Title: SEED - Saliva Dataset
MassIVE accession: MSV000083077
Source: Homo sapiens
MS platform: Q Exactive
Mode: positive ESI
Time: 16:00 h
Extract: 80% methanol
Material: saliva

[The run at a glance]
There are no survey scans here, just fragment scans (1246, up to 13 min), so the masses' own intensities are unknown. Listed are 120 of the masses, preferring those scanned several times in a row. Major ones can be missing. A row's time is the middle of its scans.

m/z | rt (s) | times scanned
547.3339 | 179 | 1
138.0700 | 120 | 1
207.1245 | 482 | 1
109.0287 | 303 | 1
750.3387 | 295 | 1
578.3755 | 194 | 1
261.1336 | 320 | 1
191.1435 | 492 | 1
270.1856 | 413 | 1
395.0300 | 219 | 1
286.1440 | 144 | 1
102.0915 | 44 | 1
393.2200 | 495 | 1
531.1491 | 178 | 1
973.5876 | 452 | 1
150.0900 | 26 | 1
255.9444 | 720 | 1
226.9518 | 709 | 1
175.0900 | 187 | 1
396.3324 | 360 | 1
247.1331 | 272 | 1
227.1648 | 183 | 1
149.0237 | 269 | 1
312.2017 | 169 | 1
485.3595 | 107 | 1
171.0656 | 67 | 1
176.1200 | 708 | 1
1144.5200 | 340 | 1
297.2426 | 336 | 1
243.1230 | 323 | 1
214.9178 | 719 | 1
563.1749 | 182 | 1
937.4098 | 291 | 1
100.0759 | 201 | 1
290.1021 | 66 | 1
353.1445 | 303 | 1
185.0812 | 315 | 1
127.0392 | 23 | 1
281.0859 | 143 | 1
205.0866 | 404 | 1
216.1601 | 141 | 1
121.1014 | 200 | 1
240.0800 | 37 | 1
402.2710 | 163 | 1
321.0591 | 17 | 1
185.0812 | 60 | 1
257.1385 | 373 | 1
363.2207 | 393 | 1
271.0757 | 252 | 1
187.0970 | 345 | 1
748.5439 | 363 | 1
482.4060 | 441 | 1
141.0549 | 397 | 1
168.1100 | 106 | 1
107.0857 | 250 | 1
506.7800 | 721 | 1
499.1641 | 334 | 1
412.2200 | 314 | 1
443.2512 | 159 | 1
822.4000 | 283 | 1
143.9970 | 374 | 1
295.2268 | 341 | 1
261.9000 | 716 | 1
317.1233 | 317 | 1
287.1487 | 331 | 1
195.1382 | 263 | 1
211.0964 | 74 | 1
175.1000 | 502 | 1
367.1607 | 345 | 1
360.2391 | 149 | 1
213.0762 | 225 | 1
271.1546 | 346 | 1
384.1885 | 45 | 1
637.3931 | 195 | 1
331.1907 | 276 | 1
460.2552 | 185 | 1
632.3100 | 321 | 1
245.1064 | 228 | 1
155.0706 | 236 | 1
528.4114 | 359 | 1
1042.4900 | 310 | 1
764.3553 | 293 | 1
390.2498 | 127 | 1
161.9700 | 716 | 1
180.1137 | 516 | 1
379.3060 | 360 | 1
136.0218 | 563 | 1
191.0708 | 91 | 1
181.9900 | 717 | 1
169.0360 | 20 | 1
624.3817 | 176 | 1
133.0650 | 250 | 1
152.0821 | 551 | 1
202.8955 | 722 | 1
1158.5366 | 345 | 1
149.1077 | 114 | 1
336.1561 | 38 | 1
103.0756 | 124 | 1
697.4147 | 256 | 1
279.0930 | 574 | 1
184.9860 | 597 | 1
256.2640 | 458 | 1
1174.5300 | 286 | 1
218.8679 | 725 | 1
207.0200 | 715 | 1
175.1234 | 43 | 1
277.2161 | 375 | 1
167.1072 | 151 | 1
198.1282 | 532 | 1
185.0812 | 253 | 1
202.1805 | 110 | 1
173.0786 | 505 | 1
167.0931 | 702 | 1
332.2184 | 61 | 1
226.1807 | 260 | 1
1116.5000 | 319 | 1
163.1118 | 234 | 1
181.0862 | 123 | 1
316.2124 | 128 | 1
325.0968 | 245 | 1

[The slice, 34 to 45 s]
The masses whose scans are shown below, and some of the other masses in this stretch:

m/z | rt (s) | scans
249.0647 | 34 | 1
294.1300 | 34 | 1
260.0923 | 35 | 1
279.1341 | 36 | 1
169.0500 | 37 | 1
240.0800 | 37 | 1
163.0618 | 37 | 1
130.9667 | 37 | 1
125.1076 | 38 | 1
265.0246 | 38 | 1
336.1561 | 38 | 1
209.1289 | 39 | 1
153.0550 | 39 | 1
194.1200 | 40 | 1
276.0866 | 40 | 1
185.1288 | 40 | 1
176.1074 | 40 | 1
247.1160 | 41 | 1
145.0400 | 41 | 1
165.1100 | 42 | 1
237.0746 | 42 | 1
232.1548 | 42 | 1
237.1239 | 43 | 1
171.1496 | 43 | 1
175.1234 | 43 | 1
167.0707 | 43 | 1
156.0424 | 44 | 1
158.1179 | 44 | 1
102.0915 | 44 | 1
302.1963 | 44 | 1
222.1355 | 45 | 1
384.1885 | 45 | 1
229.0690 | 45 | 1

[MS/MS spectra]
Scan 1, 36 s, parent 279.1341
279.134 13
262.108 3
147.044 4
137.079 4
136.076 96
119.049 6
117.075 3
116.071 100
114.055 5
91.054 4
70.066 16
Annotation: Putatively tyrosyl-proline (C14H18N2O4, [M+H]+): NC(Cc1ccc(O)cc1)C(=O)N1CCCC1C(=O)O. Compound class: Organic acids and derivatives / Carboxylic acids and derivatives.
Peak assignments:
  279.134 C14H19N2O4+ precursor
  262.108 C14H16NO4+ (NH3 lost)
  147.044 C9H7O2+ (C5H12N2O2 lost)
  136.076 C8H10NO+ tyrosine immonium
  119.049 C8H7O+ (C6H12N2O3 lost)
  116.071 C5H10NO2+ (C9H9NO2 lost)
  114.055 C5H8NO2+ (C9H11NO2 lost)
  91.054 C7H7+ benzyl/tropylium
  70.066 C4H8N+ pyrrolinium (proline/pyrrolidine immonium)

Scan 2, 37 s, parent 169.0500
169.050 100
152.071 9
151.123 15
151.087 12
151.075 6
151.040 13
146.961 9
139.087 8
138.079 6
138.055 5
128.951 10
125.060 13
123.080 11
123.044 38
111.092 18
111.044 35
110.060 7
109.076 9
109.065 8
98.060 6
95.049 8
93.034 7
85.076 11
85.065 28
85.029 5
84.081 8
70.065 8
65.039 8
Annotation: Neutral losses: H2O to 151.040, CO2 to 125.060, CH2O2 to 123.044, C2H2O3 to 95.049. Low-mass fragments fit 123.044 C7H7O2+, 111.044 C6H7O2+, 95.049 C6H7O+, 85.029 C4H5O2+, 65.039 C5H5+.

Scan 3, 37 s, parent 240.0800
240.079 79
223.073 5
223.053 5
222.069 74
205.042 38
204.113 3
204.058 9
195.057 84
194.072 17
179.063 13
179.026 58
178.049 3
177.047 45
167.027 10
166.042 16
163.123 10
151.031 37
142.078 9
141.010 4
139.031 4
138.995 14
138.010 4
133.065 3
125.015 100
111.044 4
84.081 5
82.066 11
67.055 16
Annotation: [M+H]+ of C12H14ClNO2, probably Hydroxynorketamine, NC1(c2ccccc2Cl)CCCC(O)C1=O. (p = 0.70).
Ranked candidates for C12H14ClNO2 [M+H]+:
  Hydroxynorketamine, NC1(c2ccccc2Cl)CCCC(O)C1=O (0.70)
  2-amino-2-(2-chlorophenyl)-5-hydroxycyclohexan-1-one, NC1(c2ccccc2Cl)CCC(O)CC1=O (0.05)
  something else (0.25)
Peak assignments:
  240.079 C12H15ClNO2+ precursor
  223.053 C12H12ClO2+ (NH3 lost)
  222.069 C12H13ClNO+ (H2O lost)
  205.042 C12H10ClO+ (H2O + NH3 lost)
  204.058 C12H11ClN+ (2 H2O lost)
  195.057 C11H12ClO+ (CH3NO lost)
  179.063 C11H12Cl+ (CH3NO2 lost)
  179.026 C10H8ClO+ (C2H7NO lost)
  177.047 C11H10Cl+ (CH5NO2 lost)
  167.027 C9H8ClO+ (C3H7NO lost)
  166.042 C9H9ClN+ (C3H6O2 lost)
  151.031 C9H8Cl+ (C3H7NO2 lost)
  138.995 C7H4ClO+ (C5H11NO lost)
  125.015 C7H6Cl+ chlorobenzyl
  111.044 C6H7O2+ (C6H8ClN lost)
  84.081 C5H10N+ (C7H5ClO2 lost)
  82.066 C5H8N+ (C7H7ClO2 lost)
  67.055 C5H7+ (C7H8ClNO2 lost)

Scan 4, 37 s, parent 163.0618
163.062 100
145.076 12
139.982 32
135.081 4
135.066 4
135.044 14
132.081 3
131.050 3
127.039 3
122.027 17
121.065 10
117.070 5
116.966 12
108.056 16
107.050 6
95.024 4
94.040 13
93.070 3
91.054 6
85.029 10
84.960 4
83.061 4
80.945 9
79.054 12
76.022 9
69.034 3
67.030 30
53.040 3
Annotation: Ion formula probably C7H7N4O+. A better scan would help confirm this.

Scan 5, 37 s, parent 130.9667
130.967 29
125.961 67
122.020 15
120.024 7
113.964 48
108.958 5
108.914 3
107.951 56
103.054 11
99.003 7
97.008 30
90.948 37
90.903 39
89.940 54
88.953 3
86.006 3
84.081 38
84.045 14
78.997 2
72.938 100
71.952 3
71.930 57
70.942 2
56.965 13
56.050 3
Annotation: Probably not a sample metabolite as such: iron adduct ion, FeC2H5NO2+. (p = 0.97)

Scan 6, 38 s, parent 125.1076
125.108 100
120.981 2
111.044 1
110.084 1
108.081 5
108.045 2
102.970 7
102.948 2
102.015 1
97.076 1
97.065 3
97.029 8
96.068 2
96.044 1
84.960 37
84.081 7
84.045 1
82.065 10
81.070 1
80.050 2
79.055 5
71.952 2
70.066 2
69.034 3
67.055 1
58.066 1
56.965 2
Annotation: Ion formula C7H13N2+; adduct and structure open. Possibly formed in the source.

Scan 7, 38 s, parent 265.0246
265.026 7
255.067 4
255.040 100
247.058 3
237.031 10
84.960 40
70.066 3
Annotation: Probably not a sample metabolite as such: calcium adduct ion, CaC7H13O8+. A better scan would help confirm this. (p = 0.94)

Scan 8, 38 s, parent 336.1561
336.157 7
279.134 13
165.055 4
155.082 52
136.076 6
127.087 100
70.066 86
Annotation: Likely Gly-Pro-Tyr, NCC(=O)N1CCCC1C(=O)NC(Cc1ccc(O)cc1)C(=O)O or a close isomer (C16H21N3O5, [M+H]+). (p = 0.74).
Peak assignments:
  336.157 C16H22N3O5+ precursor
  279.134 C14H19N2O4+ (C2H3NO lost)
  155.082 C7H11N2O2+ (C9H11NO3 lost)
  136.076 C8H10NO+
  127.087 C6H11N2O+
  70.066 C4H8N+

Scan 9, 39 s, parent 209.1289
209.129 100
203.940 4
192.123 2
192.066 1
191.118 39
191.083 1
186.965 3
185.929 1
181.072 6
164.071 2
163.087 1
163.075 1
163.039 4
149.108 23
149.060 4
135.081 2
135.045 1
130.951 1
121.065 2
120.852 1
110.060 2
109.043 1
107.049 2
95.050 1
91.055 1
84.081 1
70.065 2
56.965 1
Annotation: Ion formula C11H17N2O2+; adduct and structure open. (p = 0.99).
Peak assignments:
  209.129 C11H17N2O2+ precursor
  191.118 C11H15N2O+ (H2O lost)
  164.071 C9H10NO2+ (C2H7N lost)
  149.108 C9H13N2+ (C2H4O2 lost)
  149.060 C9H9O2+ (C2H8N2 lost)
  135.081 C9H11O+ (C2H6N2O lost)
  110.060 C6H8NO+ (C5H9NO lost)
  107.049 C7H7O+ (C4H10N2O lost)

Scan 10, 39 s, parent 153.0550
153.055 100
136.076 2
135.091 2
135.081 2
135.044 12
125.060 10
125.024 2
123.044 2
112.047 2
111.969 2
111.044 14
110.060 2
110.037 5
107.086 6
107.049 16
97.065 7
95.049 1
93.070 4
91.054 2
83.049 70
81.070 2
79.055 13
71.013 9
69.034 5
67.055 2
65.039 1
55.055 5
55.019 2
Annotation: Ion formula C8H9O3+; adduct and structure open. (p = 1.00).
Peak assignments:
  153.055 C8H9O3+ precursor
  135.044 C8H7O2+ (H2O lost)
  125.060 C7H9O2+ (CO lost)
  111.044 C6H7O2+ (C2H2O lost)
  107.049 C7H7O+ (CH2O2 lost)
  97.065 C6H9O+ (C2O2 lost)
  83.049 C5H7O+ (C3H2O2 lost)
  79.055 C6H7+ (C2H2O3 lost)
  71.013 C3H3O2+ (C5H6O lost)
  69.034 C4H5O+ (C4H4O2 lost)
  55.055 C4H7+ (C4H2O3 lost)

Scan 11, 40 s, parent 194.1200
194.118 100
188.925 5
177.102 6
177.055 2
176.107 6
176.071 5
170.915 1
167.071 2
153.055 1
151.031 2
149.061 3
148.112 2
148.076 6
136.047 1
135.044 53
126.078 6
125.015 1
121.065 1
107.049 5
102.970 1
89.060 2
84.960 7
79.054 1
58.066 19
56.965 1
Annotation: Ion C11H16NO2+, likely [M+H]+ of C11H15NO2; structure open. (p = 0.84).
Ranked candidates for C11H15NO2 [M+H]+:
  Butyl 4-aminobenzoate, CCCCOC(=O)c1ccc(N)cc1 (0.28)
  pentyl pyridine-4-carboxylate, CCCCCOC(=O)c1ccncc1 (0.07)
  something else (0.65)
Peak assignments:
  194.118 C11H16NO2+ precursor
  176.107 C11H14NO+ (H2O lost)
  149.061 C9H9O2+ (C2H7N lost)
  148.076 C9H10NO+ (C2H6O lost)
  135.044 C8H7O2+ (C3H9N lost)
  107.049 C7H7O+ (C4H9NO lost)
  58.066 C3H8N+ (C8H8O2 lost)

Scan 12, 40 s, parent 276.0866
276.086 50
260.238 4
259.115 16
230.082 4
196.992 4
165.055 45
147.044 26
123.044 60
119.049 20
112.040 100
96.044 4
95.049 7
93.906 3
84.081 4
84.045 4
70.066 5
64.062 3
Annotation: Ion formula C14H14NO5+; adduct and structure open. (p = 0.99).
Peak assignments:
  276.086 C14H14NO5+ precursor
  230.082 C13H12NO3+ (CH2O2 lost)
  165.055 C9H9O3+ (C5H5NO2 lost)
  147.044 C9H7O2+ (C5H7NO3 lost)
  123.044 C7H7O2+ (C7H7NO3 lost)
  119.049 C8H7O+ (C6H7NO4 lost)
  112.040 C5H6NO2+ (C9H8O3 lost)
  95.049 C6H7O+ (C8H7NO4 lost)
  84.045 C4H6NO+ (C10H8O4 lost)
  70.066 C4H8N+

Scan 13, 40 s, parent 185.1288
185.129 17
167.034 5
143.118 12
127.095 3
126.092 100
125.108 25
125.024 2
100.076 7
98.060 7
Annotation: Ion formula C9H17N2O2+; adduct and structure open. (p = 1.00). Likely class: Pyrrolidines.
Peak assignments:
  185.129 C9H17N2O2+ precursor
  143.118 C7H15N2O+ (C2H2O lost)
  126.092 C7H12NO+ (C2H5NO lost)
  125.108 C7H13N2+ (C2H4O2 lost)
  100.076 C5H10NO+ (C4H7NO lost)
  98.060 C5H8NO+ (C4H9NO lost)

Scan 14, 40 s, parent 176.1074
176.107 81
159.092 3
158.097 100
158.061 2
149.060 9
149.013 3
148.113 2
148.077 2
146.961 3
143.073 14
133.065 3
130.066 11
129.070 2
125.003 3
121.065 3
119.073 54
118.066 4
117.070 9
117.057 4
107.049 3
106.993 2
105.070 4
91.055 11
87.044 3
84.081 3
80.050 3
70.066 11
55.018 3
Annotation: Ion formula C11H14NO+; adduct and structure open. (p = 1.00).
Peak assignments:
  176.107 C11H14NO+ precursor
  158.097 C11H12N+ (H2O lost)
  143.073 C10H9N+•
  130.066 C9H8N+ (C2H6O lost)
  119.073 C8H9N+•
  118.066 C8H8N+ (C3H6O lost)
  117.070 C9H9+ (C2H5NO lost)
  91.055 C7H7+ (C4H7NO lost)
  70.066 C4H8N+ (C7H6O lost)

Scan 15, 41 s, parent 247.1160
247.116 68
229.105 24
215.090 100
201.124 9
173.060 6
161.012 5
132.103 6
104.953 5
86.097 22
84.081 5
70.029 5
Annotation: Neutral losses: H2O to 229.105, CH4O to 215.090. Low-mass fragments fit 86.097 C5H12N+.

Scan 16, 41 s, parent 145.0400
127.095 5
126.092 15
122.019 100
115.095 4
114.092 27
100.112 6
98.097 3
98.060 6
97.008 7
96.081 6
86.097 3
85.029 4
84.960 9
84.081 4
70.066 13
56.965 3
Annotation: Low-mass fragments fit 70.066 C4H8N+.

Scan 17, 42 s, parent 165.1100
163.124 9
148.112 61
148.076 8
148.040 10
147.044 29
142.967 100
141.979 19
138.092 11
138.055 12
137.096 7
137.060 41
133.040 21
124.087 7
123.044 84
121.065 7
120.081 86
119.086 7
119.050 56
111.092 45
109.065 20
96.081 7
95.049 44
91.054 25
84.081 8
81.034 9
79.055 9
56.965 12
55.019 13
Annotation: Low-mass fragments fit 111.092 C6H11N2+, 96.081 C6H10N+, 84.081 C5H10N+.

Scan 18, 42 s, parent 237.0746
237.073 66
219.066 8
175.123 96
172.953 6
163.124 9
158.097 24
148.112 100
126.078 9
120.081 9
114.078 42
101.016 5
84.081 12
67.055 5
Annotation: Low-mass fragments fit 158.097 C11H12N+, 84.081 C5H10N+, 67.055 C5H7+.

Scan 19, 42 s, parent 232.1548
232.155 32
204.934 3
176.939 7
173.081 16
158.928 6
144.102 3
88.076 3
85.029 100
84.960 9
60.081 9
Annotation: acylcarnitine; CAR 4:0; C11H21NO4; [M+H]+.
Peak assignments:
  232.155 C11H22NO4+ precursor
  173.081 C8H13O4+ (C3H9N lost)
  85.029 C4H5O2+ (C7H17NO2 lost)
  60.081 C3H10N+ (C8H12O4 lost)

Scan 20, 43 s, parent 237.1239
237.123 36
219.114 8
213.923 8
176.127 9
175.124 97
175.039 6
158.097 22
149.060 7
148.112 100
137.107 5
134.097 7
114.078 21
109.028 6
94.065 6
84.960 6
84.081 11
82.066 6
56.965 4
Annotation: Ion formula C12H17N2O3+; adduct and structure open. (p = 1.00).
Ranked candidates for C12H18N2O4 [M+H-H2O]+:
  pyrraline, NC(CCCCn1c(C=O)ccc1CO)C(=O)O (0.25)
  something else (0.75)
Peak assignments:
  237.123 C12H17N2O3+ precursor
  219.114 C12H15N2O2+ (H2O lost)
  175.124 C11H15N2+ (CH2O3 lost)
  158.097 C11H12N+ (CH5NO3 lost)
  149.060 C9H9O2+ (C3H8N2O lost)
  148.112 C10H14N+ (C2H3NO3 lost)
  137.107 C8H13N2+ (C4H4O3 lost)
  134.097 C9H12N+ (C3H5NO3 lost)
  109.028 C6H5O2+ (C6H12N2O lost)
  94.065 C6H8N+ (C6H9NO3 lost)
  84.081 C5H10N+ (C7H7NO3 lost)
  82.066 C5H8N+ (C7H9NO3 lost)

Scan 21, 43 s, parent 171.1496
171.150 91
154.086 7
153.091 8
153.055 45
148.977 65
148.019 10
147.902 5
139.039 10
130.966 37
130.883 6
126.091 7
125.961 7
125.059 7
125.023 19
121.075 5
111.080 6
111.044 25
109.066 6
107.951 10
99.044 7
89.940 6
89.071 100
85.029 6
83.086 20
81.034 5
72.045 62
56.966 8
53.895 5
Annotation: Ion C9H19N2O+, likely [M+H]+ of C9H18N2O; structure open.

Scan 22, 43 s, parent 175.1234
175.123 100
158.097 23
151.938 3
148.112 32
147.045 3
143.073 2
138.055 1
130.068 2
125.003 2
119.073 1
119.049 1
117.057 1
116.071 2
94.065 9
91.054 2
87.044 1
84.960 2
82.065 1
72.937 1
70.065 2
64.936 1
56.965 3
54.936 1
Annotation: Ion formula C11H15N2+; adduct and structure open. Possibly formed in the source. (p = 0.97).
Peak assignments:
  175.123 C11H15N2+ precursor
  158.097 C11H12N+ (NH3 lost)
  148.112 C10H14N+ (HCN lost)
  94.065 C6H8N+ (C5H7N lost)
  91.054 C7H7+ (C4H8N2 lost)
  70.065 C4H8N+ (C7H7N lost)

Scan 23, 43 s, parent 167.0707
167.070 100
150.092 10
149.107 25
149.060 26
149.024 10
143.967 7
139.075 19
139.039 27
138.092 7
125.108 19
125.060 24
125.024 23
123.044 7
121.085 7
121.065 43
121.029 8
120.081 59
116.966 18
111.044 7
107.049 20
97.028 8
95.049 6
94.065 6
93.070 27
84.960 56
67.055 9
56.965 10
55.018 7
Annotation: Neutral losses: H2O to 149.060, C2H4 to 139.039, CH2O2 to 121.065, C2H2O3 to 93.070. Low-mass fragments fit 139.039 C7H7O3+, 125.024 C6H5O3+, 123.044 C7H7O2+, 107.049 C7H7O+, 95.049 C6H7O+, 94.065 C6H8N+, 93.070 C7H9+, 67.055 C5H7+, 55.018 C3H3O+.

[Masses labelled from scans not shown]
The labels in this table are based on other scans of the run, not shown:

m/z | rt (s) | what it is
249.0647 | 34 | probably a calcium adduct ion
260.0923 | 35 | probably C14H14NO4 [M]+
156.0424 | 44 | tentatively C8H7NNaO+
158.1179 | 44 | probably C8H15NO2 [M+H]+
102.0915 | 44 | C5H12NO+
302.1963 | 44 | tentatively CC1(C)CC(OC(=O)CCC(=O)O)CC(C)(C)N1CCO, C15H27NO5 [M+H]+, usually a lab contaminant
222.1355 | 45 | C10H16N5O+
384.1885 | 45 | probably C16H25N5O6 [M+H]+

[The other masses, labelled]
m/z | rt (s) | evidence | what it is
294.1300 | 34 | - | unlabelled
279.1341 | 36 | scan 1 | putatively tyrosyl-proline, C14H18N2O4 [M+H]+
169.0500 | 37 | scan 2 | unlabelled
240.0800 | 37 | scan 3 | likely Hydroxynorketamine, C12H14ClNO2 [M+H]+
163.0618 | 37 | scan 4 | tentatively C7H7N4O+
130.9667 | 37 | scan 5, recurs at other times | probably an iron adduct ion (perhaps background, or a peak's tail)
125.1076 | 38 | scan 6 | probably C7H13N2+
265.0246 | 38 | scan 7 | probably a calcium adduct ion
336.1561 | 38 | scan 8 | likely Gly-Pro-Tyr or an isomer, C16H21N3O5 [M+H]+
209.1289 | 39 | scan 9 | C11H17N2O2+
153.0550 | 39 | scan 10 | C8H9O3+
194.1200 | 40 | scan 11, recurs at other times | probably C11H15NO2 [M+H]+ (perhaps background, or a peak's tail)
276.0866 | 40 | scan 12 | C14H14NO5+
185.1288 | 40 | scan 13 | C9H17N2O2+
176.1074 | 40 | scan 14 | C11H14NO+
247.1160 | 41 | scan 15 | unlabelled
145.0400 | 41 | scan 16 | unlabelled
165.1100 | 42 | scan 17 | unlabelled
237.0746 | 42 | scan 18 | unlabelled
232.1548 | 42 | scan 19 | CAR 4:0, C11H21NO4 [M+H]+
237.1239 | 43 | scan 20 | C12H17N2O3+
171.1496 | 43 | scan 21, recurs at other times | probably C9H18N2O [M+H]+ (perhaps background, or a peak's tail)
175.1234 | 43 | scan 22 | C11H15N2+
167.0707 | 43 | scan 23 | unlabelled
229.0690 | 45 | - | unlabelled